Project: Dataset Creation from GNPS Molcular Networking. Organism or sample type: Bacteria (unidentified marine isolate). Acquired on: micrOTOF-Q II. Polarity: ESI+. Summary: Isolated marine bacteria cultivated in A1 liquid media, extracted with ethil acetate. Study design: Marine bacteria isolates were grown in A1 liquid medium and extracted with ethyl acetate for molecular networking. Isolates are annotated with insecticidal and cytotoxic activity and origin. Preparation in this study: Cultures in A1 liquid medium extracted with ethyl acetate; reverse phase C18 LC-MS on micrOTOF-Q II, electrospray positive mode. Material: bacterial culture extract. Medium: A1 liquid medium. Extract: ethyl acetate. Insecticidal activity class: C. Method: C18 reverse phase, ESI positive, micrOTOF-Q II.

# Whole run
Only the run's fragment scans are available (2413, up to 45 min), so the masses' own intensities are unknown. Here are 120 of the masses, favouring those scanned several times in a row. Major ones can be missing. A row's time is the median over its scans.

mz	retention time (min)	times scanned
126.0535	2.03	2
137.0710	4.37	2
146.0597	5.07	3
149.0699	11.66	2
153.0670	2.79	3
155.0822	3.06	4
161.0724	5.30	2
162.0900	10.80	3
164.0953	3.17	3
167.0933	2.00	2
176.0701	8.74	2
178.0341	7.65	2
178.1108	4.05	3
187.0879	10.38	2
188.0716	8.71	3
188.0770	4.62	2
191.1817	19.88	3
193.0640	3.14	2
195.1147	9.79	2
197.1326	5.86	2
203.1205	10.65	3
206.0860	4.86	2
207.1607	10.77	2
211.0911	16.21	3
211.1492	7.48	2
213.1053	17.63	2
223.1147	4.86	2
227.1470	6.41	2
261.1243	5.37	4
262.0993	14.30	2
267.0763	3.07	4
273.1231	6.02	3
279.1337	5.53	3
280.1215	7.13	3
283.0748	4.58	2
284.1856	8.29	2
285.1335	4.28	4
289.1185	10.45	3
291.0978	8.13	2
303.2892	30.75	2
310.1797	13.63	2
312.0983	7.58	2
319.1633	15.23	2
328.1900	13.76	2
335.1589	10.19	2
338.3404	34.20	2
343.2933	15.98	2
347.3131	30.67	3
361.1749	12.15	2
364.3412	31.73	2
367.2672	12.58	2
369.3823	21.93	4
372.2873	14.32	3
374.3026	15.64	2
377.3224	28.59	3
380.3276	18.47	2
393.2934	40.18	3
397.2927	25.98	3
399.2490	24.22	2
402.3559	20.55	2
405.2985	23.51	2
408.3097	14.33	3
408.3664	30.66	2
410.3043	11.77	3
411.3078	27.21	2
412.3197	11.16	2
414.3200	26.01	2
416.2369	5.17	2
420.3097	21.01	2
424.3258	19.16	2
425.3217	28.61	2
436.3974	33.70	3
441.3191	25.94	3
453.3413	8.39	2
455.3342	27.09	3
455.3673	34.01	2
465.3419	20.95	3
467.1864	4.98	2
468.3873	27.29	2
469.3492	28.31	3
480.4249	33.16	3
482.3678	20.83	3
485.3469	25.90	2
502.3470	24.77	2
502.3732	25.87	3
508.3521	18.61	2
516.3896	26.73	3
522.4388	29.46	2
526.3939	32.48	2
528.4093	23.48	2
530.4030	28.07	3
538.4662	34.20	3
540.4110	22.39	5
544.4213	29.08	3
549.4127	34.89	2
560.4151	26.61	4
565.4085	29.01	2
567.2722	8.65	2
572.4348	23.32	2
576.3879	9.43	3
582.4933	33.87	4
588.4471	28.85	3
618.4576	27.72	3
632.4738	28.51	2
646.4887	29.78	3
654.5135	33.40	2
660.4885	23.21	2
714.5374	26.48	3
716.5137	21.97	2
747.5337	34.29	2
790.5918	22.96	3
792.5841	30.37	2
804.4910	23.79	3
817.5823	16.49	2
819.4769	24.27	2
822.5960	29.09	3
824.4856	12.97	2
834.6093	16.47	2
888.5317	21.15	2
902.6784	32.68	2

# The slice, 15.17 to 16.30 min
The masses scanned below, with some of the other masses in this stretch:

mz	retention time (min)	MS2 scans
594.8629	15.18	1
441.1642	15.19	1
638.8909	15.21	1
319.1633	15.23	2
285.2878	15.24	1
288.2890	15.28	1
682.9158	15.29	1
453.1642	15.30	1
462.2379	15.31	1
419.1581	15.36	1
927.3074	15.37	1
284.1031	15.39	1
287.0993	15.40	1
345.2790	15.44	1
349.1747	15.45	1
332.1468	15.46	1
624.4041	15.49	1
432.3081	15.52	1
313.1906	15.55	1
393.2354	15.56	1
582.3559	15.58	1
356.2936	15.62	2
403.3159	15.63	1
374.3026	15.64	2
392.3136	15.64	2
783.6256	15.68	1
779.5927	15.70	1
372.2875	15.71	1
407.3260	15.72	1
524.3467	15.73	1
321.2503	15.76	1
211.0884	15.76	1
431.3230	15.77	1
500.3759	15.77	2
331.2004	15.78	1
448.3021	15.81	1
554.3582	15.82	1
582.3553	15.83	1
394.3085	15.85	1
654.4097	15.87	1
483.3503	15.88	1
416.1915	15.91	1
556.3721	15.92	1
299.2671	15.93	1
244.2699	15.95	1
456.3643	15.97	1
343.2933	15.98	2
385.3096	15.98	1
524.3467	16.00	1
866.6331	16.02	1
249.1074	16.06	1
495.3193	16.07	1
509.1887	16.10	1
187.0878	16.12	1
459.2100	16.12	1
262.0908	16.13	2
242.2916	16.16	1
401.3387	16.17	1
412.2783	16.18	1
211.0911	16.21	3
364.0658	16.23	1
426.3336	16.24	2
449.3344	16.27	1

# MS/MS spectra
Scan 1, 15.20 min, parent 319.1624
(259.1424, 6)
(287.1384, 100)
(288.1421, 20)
Ion C17H23N2O4+, likely [M+H]+ of C17H22N2O4; structure open. Estimated probability 0.87.
Assigned peaks: 259.1424: C15H19N2O2+ loss of C2H4O2 | 287.1384: C16H19N2O3+ loss of CH4O

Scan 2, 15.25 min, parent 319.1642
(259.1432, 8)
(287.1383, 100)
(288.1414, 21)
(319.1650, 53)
Ion C17H23N2O4+, likely [M+H]+ of C17H22N2O4; structure open. Estimated probability 0.87.
Assigned peaks: 259.1432: C15H19N2O2+ loss of C2H4O2 | 287.1383: C16H19N2O3+ loss of CH4O | 319.1650: C17H23N2O4+ precursor

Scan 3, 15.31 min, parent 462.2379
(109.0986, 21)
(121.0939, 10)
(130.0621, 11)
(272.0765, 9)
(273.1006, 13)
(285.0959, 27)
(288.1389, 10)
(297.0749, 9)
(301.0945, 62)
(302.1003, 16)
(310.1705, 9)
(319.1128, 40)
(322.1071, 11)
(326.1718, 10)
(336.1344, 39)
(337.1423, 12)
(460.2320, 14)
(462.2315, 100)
Tentative formulas, best first: C27H32N3O4+, score 0.08.

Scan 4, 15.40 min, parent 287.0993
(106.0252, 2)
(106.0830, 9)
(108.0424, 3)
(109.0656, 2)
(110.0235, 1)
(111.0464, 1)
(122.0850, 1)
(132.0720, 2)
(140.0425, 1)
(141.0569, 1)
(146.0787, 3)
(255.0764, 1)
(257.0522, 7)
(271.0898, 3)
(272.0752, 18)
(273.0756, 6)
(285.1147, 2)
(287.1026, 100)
Precursor loses C2H8NO4P to 146.0787. By mass alone: 146.0787 C6H12NO3+. Tentative formulas, best first: C10H15N4O6+, score 0.10.

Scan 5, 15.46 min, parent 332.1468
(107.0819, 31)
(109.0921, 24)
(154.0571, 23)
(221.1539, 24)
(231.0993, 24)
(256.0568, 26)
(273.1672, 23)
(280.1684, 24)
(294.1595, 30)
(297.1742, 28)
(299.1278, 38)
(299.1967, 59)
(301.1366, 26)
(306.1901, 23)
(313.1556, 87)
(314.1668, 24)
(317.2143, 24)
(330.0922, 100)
Unknown.

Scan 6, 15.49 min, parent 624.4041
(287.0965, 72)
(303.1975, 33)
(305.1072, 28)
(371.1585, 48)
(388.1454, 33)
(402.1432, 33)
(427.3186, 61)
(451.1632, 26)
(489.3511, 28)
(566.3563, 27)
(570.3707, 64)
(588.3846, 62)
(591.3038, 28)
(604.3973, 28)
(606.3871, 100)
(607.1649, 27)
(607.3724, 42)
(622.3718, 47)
Precursor loses NH3 to 607.3724, H2O to 606.3871, 2 H2O to 588.3846, 3 H2O to 570.3707.

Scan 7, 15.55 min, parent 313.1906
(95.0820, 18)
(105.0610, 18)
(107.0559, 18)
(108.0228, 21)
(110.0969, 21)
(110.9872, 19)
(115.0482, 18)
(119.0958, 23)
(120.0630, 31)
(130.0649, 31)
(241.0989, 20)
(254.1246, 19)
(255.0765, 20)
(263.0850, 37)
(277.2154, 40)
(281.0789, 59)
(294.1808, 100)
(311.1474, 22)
By mass alone: 115.0482 C4H7N2O2+, 110.0969 C7H12N+.

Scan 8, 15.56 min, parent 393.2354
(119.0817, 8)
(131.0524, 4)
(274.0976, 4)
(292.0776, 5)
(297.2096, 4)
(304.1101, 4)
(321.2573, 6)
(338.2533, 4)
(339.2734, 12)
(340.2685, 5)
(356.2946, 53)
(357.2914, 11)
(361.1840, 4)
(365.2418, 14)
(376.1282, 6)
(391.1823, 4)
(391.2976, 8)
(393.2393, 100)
Precursor loses CO to 365.2418.

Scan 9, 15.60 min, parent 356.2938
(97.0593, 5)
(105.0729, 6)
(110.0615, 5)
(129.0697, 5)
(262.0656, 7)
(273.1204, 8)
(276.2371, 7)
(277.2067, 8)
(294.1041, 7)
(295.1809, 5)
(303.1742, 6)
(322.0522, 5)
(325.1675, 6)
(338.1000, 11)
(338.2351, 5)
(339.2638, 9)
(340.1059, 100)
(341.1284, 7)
Composition C24H38NO+; not identified further. Another ion of the same compound would help confirm this. Much of the strong signal is not assigned to this ion.

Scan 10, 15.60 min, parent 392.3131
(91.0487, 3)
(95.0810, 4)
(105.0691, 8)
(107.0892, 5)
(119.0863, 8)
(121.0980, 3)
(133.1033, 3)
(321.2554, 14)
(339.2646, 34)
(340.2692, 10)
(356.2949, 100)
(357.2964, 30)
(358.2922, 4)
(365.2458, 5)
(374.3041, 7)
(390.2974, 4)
Ion C24H42NO3+, likely [M+H]+ of C24H41NO3; structure open. Estimated probability 0.96. Class: Steroids and steroid derivatives.
Candidates for C24H41NO3 [M+H]+, with the chance of each: CC(CCC(N)=O)C1CCC2C3CCC4CC(O)CCC4(C)C3CC(O)C12C (0.12) | CC(CCC(N)=O)C1CCC2C3C(O)CC4CC(O)CCC4(C)C3CCC12C (0.11) | CC(CCC(N)=O)C1CCC2C3CC(O)C4CC(O)CCC4(C)C3CCC12C (in silico) (0.04) | something else (0.73)
Assigned peaks: 105.0691: C8H9+ | 119.0863: C9H11+ | 321.2554: C24H33+ | 339.2646: C24H35O+ loss of 2 H2O + NH3 | 356.2949: C24H38NO+ loss of 2 H2O | 374.3041: C24H40NO2+ loss of H2O

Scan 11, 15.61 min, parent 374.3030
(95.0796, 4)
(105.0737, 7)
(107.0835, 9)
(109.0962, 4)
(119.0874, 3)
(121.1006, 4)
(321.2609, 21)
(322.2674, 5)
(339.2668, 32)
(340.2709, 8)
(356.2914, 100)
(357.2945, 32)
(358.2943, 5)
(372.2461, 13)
Comes out with scan 10, and together they fit one molecule, C24H41NO3, as [M+H]+ there and [M+H-H2O]+ here. That would make the ion C24H40NO2+.
Assigned peaks: 107.0835: C8H11+ | 121.1006: C9H13+ | 339.2668: C24H35O+ loss of H2O + NH3 | 356.2914: C24H38NO+ loss of H2O

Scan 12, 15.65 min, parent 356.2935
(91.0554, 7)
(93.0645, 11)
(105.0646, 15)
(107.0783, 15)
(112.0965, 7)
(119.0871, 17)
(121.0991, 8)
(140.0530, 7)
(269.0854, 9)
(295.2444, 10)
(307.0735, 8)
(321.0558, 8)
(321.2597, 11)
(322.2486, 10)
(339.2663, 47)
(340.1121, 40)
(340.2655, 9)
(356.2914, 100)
Comes out with scan 10, and together they fit one molecule, C24H41NO3, as [M+H]+ there and [M+H-2H2O]+ here. The ion is then C24H38NO+.

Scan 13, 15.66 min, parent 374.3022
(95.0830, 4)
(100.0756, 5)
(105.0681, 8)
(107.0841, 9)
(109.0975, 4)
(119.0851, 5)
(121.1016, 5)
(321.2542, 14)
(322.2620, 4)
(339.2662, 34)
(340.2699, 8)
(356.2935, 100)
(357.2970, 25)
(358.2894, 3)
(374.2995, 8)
Comes out with scan 10, and together they fit one molecule, C24H41NO3, as [M+H]+ there and [M+H-H2O]+ here. So this ion is probably C24H40NO2+.
Assigned peaks: 100.0756: C5H10NO+ | 105.0681: C8H9+ | 107.0841: C8H11+ | 119.0851: C9H11+ | 121.1016: C9H13+ | 321.2542: C24H33+ loss of 2 H2O + NH3 | 339.2662: C24H35O+ loss of H2O + NH3 | 356.2935: C24H38NO+ loss of H2O | 374.2995: C24H40NO2+ precursor

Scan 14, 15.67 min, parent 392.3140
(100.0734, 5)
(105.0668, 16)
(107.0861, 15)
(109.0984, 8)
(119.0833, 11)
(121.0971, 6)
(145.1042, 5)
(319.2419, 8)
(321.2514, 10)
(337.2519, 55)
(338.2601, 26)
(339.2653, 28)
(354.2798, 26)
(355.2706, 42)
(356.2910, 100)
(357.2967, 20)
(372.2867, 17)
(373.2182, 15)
Best ion formula, uncertain: C24H42NO3+. Another ion of the same compound would help confirm this.

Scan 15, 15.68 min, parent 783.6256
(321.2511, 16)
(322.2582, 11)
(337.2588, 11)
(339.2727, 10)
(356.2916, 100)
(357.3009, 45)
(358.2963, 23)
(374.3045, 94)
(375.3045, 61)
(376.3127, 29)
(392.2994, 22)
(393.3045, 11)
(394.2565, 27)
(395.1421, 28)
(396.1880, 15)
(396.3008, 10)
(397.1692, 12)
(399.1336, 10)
Elutes with scan 10, and together they fit one molecule, C24H41NO3, as [M+H]+ there and [2M+H]+ here. The ion is then C48H83N2O6+.
Assigned peaks: 321.2511: C19H33N2O2+ | 322.2582: C16H36NO5+ | 356.2916: C24H38NO+ | 374.3045: C24H40NO2+ | 392.2994: C20H42NO6+ | 394.2565: C22H36NO5+

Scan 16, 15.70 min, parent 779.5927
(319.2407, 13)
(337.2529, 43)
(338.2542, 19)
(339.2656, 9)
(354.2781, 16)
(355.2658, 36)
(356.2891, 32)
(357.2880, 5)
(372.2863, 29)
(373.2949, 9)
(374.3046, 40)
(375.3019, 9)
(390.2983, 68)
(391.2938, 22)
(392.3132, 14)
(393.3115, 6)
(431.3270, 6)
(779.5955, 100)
Best ion formula, uncertain: C48H79N2O6+. Another ion of the same compound would help confirm this. Estimated probability 0.85.
Assigned peaks: 319.2407: C24H31+ | 354.2781: C24H36NO+ | 357.2880: C23H37N2O+ | 372.2863: C24H38NO2+ | 373.2949: C21H41O5+ | 374.3046: C24H40NO2+ | 390.2983: C24H40NO3+ | 392.3132: C24H42NO3+ | 779.5955: C48H79N2O6+ precursor

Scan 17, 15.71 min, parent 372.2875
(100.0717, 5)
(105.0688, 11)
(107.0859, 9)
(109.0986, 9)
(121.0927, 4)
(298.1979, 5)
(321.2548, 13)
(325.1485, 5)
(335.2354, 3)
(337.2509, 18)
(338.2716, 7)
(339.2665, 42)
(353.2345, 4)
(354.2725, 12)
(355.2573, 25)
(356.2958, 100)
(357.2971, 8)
Best ion formula, uncertain: C24H38NO2+. Possibly formed in the source.

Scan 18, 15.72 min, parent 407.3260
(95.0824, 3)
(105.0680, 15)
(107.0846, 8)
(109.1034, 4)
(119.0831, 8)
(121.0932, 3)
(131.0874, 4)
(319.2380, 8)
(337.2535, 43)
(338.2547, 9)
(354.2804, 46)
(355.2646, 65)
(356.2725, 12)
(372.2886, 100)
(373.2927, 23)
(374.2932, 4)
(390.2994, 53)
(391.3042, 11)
Composition C24H43N2O3+; not identified further. Estimated probability 1.00. Class: Steroids and steroid derivatives.
Assigned peaks: 105.0680: C8H9+ | 107.0846: C8H11+ | 119.0831: C9H11+ | 319.2380: C19H31N2O2+ loss of C5H12O | 354.2804: C24H36NO+ loss of 2 H2O + NH3 | 372.2886: C24H38NO2+ loss of H2O + NH3 | 390.2994: C24H40NO3+ loss of NH3

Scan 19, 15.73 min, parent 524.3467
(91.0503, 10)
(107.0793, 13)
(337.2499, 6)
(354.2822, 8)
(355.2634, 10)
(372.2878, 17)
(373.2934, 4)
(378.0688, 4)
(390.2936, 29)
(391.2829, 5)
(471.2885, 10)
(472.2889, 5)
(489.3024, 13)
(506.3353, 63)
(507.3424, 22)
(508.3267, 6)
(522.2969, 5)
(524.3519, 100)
Precursor loses H2O to 506.3353. By mass alone: 107.0793 C3H11N2O2+. Tentative formulas, best first: C29H47N3NaO4+, score 0.15.

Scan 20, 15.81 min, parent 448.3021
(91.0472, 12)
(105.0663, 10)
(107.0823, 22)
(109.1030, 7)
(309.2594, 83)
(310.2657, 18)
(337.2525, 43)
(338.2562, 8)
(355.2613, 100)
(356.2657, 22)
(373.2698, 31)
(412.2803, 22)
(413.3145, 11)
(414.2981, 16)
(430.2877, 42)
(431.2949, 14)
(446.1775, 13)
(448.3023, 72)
Ion C26H42NO5+, likely [M+H]+ of C26H41NO5; structure open. Estimated probability 0.91. Class: Steroids and steroid derivatives.
Candidates for C26H41NO5 [M+H]+, with the chance of each: CC(CCC(=O)NCC(=O)O)C1CCC2C3CCC4CC(O)CCC4(C)C3CC(=O)C12C (in silico) (0.15) | 7-oxo-glycolithocholate, CC(CCC(=O)NCC(=O)O)C1CCC2C3C(=O)CC4CC(O)CCC4(C)C3CCC12C (0.03) | something else (0.82)
Assigned peaks: 309.2594: C23H33+ | 337.2525: C24H33O+ | 355.2613: C24H35O2+ loss of C2H7NO3 | 373.2698: C24H37O3+ loss of C2H5NO2 | 412.2803: C26H38NO3+ loss of 2 H2O | 448.3023: C26H42NO5+ precursor

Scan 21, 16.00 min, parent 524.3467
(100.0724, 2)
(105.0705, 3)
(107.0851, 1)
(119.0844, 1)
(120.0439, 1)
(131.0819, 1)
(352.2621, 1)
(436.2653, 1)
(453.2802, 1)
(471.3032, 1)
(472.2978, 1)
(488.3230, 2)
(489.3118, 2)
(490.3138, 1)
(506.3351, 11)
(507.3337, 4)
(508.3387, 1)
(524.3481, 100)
Precursor loses H2O to 506.3351, 2 H2O to 488.3230.

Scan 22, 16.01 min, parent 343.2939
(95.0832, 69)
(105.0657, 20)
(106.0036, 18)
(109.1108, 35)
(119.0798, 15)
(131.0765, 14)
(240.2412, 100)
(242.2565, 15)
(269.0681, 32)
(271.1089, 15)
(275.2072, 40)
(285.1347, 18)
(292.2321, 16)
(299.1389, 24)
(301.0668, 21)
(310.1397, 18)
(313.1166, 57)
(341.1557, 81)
Best ion formula, uncertain: C19H39N2O3+. This scan alone may not settle the call. Much of the strong signal is not assigned to this ion.

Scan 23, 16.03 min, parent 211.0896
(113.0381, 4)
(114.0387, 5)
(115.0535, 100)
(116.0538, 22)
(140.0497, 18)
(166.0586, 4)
Tentative formulas, best first: C10H15N2OS+, score 0.61. If right, neutral C10H14N2OS, [M+H]+. If C10H15N2OS+: assigned product ions: 116.0538 C5H10NS+, 115.0535 C9H7+.

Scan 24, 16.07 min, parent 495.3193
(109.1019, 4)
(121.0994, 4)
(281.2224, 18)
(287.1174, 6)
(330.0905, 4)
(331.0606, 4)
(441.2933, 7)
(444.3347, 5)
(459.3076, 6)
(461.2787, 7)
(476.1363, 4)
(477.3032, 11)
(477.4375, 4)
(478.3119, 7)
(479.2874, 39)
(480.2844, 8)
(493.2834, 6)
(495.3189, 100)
Precursor loses H2O to 477.3032. By mass alone: 109.1019 C8H13+.

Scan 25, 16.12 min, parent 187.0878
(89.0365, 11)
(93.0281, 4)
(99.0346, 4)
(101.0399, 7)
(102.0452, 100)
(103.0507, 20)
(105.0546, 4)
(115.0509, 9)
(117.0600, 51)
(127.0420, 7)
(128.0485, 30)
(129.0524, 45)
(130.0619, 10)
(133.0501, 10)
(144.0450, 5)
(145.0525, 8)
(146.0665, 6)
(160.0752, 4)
Best ion formula, uncertain: C11H11N2O+. Estimated probability 0.58.
Assigned peaks: 89.0365: C7H5+ loss of C4H6N2O | 101.0399: C8H5+ loss of C3H6N2O | 128.0485: C9H6N+ loss of C2H5NO | 144.0450: C9H6NO+ loss of C2H5N

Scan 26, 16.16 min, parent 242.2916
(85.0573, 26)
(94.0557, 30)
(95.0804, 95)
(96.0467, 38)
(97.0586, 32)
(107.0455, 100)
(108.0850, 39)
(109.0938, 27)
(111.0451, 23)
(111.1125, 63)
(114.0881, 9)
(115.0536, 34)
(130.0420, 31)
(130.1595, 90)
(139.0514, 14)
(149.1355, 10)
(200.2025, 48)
Not annotated.

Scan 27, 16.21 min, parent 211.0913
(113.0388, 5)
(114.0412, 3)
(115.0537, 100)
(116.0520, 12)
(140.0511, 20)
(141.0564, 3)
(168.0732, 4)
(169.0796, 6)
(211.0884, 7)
Tentative formulas, best first: C10H15N2OS+, score 0.17.

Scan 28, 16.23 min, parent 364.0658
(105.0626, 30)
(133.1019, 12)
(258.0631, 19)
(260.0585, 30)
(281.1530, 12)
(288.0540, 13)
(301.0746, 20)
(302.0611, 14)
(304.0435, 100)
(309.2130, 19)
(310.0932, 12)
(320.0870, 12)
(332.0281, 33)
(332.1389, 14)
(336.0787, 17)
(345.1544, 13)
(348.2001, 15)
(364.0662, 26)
Precursor loses C2H4O2 to 304.0435.

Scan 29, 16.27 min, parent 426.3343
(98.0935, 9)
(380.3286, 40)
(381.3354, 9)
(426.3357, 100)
Best ion formula, uncertain: C28H44NO2+. Estimated probability 0.89.
Assigned peaks: 380.3286: C27H42N+ loss of CH2O2 | 426.3357: C28H44NO2+ precursor

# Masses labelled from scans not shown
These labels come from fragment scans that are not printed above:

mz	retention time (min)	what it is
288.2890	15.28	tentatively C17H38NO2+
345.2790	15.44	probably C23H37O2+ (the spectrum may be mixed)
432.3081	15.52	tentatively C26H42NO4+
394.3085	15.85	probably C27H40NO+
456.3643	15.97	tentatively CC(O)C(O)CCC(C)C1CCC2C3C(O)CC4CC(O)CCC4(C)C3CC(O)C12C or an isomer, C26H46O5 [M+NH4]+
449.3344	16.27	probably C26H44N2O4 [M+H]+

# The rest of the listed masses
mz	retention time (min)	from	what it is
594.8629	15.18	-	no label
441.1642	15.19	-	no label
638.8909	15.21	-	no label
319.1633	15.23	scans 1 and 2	probably C17H22N2O4 [M+H]+
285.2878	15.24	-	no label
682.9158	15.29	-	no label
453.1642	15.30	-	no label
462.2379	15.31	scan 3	no label
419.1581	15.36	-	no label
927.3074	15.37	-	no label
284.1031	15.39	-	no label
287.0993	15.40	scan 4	no label
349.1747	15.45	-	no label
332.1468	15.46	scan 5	no label
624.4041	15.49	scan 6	no label
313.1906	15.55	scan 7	no label
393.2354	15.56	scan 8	no label
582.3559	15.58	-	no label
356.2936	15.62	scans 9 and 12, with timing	probably [M+H-2H2O]+ of the molecule that gives 392.3136 (C24H41NO3)
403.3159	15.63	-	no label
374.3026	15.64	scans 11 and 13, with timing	probably [M+H-H2O]+ of the molecule that gives 392.3136 (C24H41NO3)
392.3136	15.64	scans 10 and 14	probably C24H41NO3 [M+H]+
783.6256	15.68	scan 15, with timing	probably [2M+H]+ of the molecule that gives 392.3136 (C24H41NO3)
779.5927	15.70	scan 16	tentatively C48H79N2O6+
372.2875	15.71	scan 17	tentatively C24H38NO2+
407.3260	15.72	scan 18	C24H43N2O3+
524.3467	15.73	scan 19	no label
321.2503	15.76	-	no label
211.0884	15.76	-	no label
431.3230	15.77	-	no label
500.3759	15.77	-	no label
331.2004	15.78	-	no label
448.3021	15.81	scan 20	probably C26H41NO5 [M+H]+
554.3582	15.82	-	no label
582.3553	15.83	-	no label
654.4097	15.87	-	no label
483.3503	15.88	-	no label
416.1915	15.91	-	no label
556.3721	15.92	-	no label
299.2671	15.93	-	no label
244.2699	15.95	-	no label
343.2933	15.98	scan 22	tentatively C19H39N2O3+ (the spectrum may be mixed)
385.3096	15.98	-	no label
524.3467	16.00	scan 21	no label
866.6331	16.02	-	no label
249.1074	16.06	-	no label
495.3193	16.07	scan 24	no label
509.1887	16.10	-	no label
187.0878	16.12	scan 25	tentatively C11H11N2O+
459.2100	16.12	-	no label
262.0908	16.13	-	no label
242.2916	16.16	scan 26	no label
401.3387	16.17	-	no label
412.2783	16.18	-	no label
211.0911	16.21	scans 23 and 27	no label
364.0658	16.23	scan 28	no label
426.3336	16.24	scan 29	tentatively C28H44NO2+

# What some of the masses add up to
- At 15.64 min, 4 masses probably come from one molecule, C24H41NO3: 392.3136 [M+H]+, 374.3026 [M+H-H2O]+, 356.2936 [M+H-2H2O]+ and 783.6256 [2M+H]+.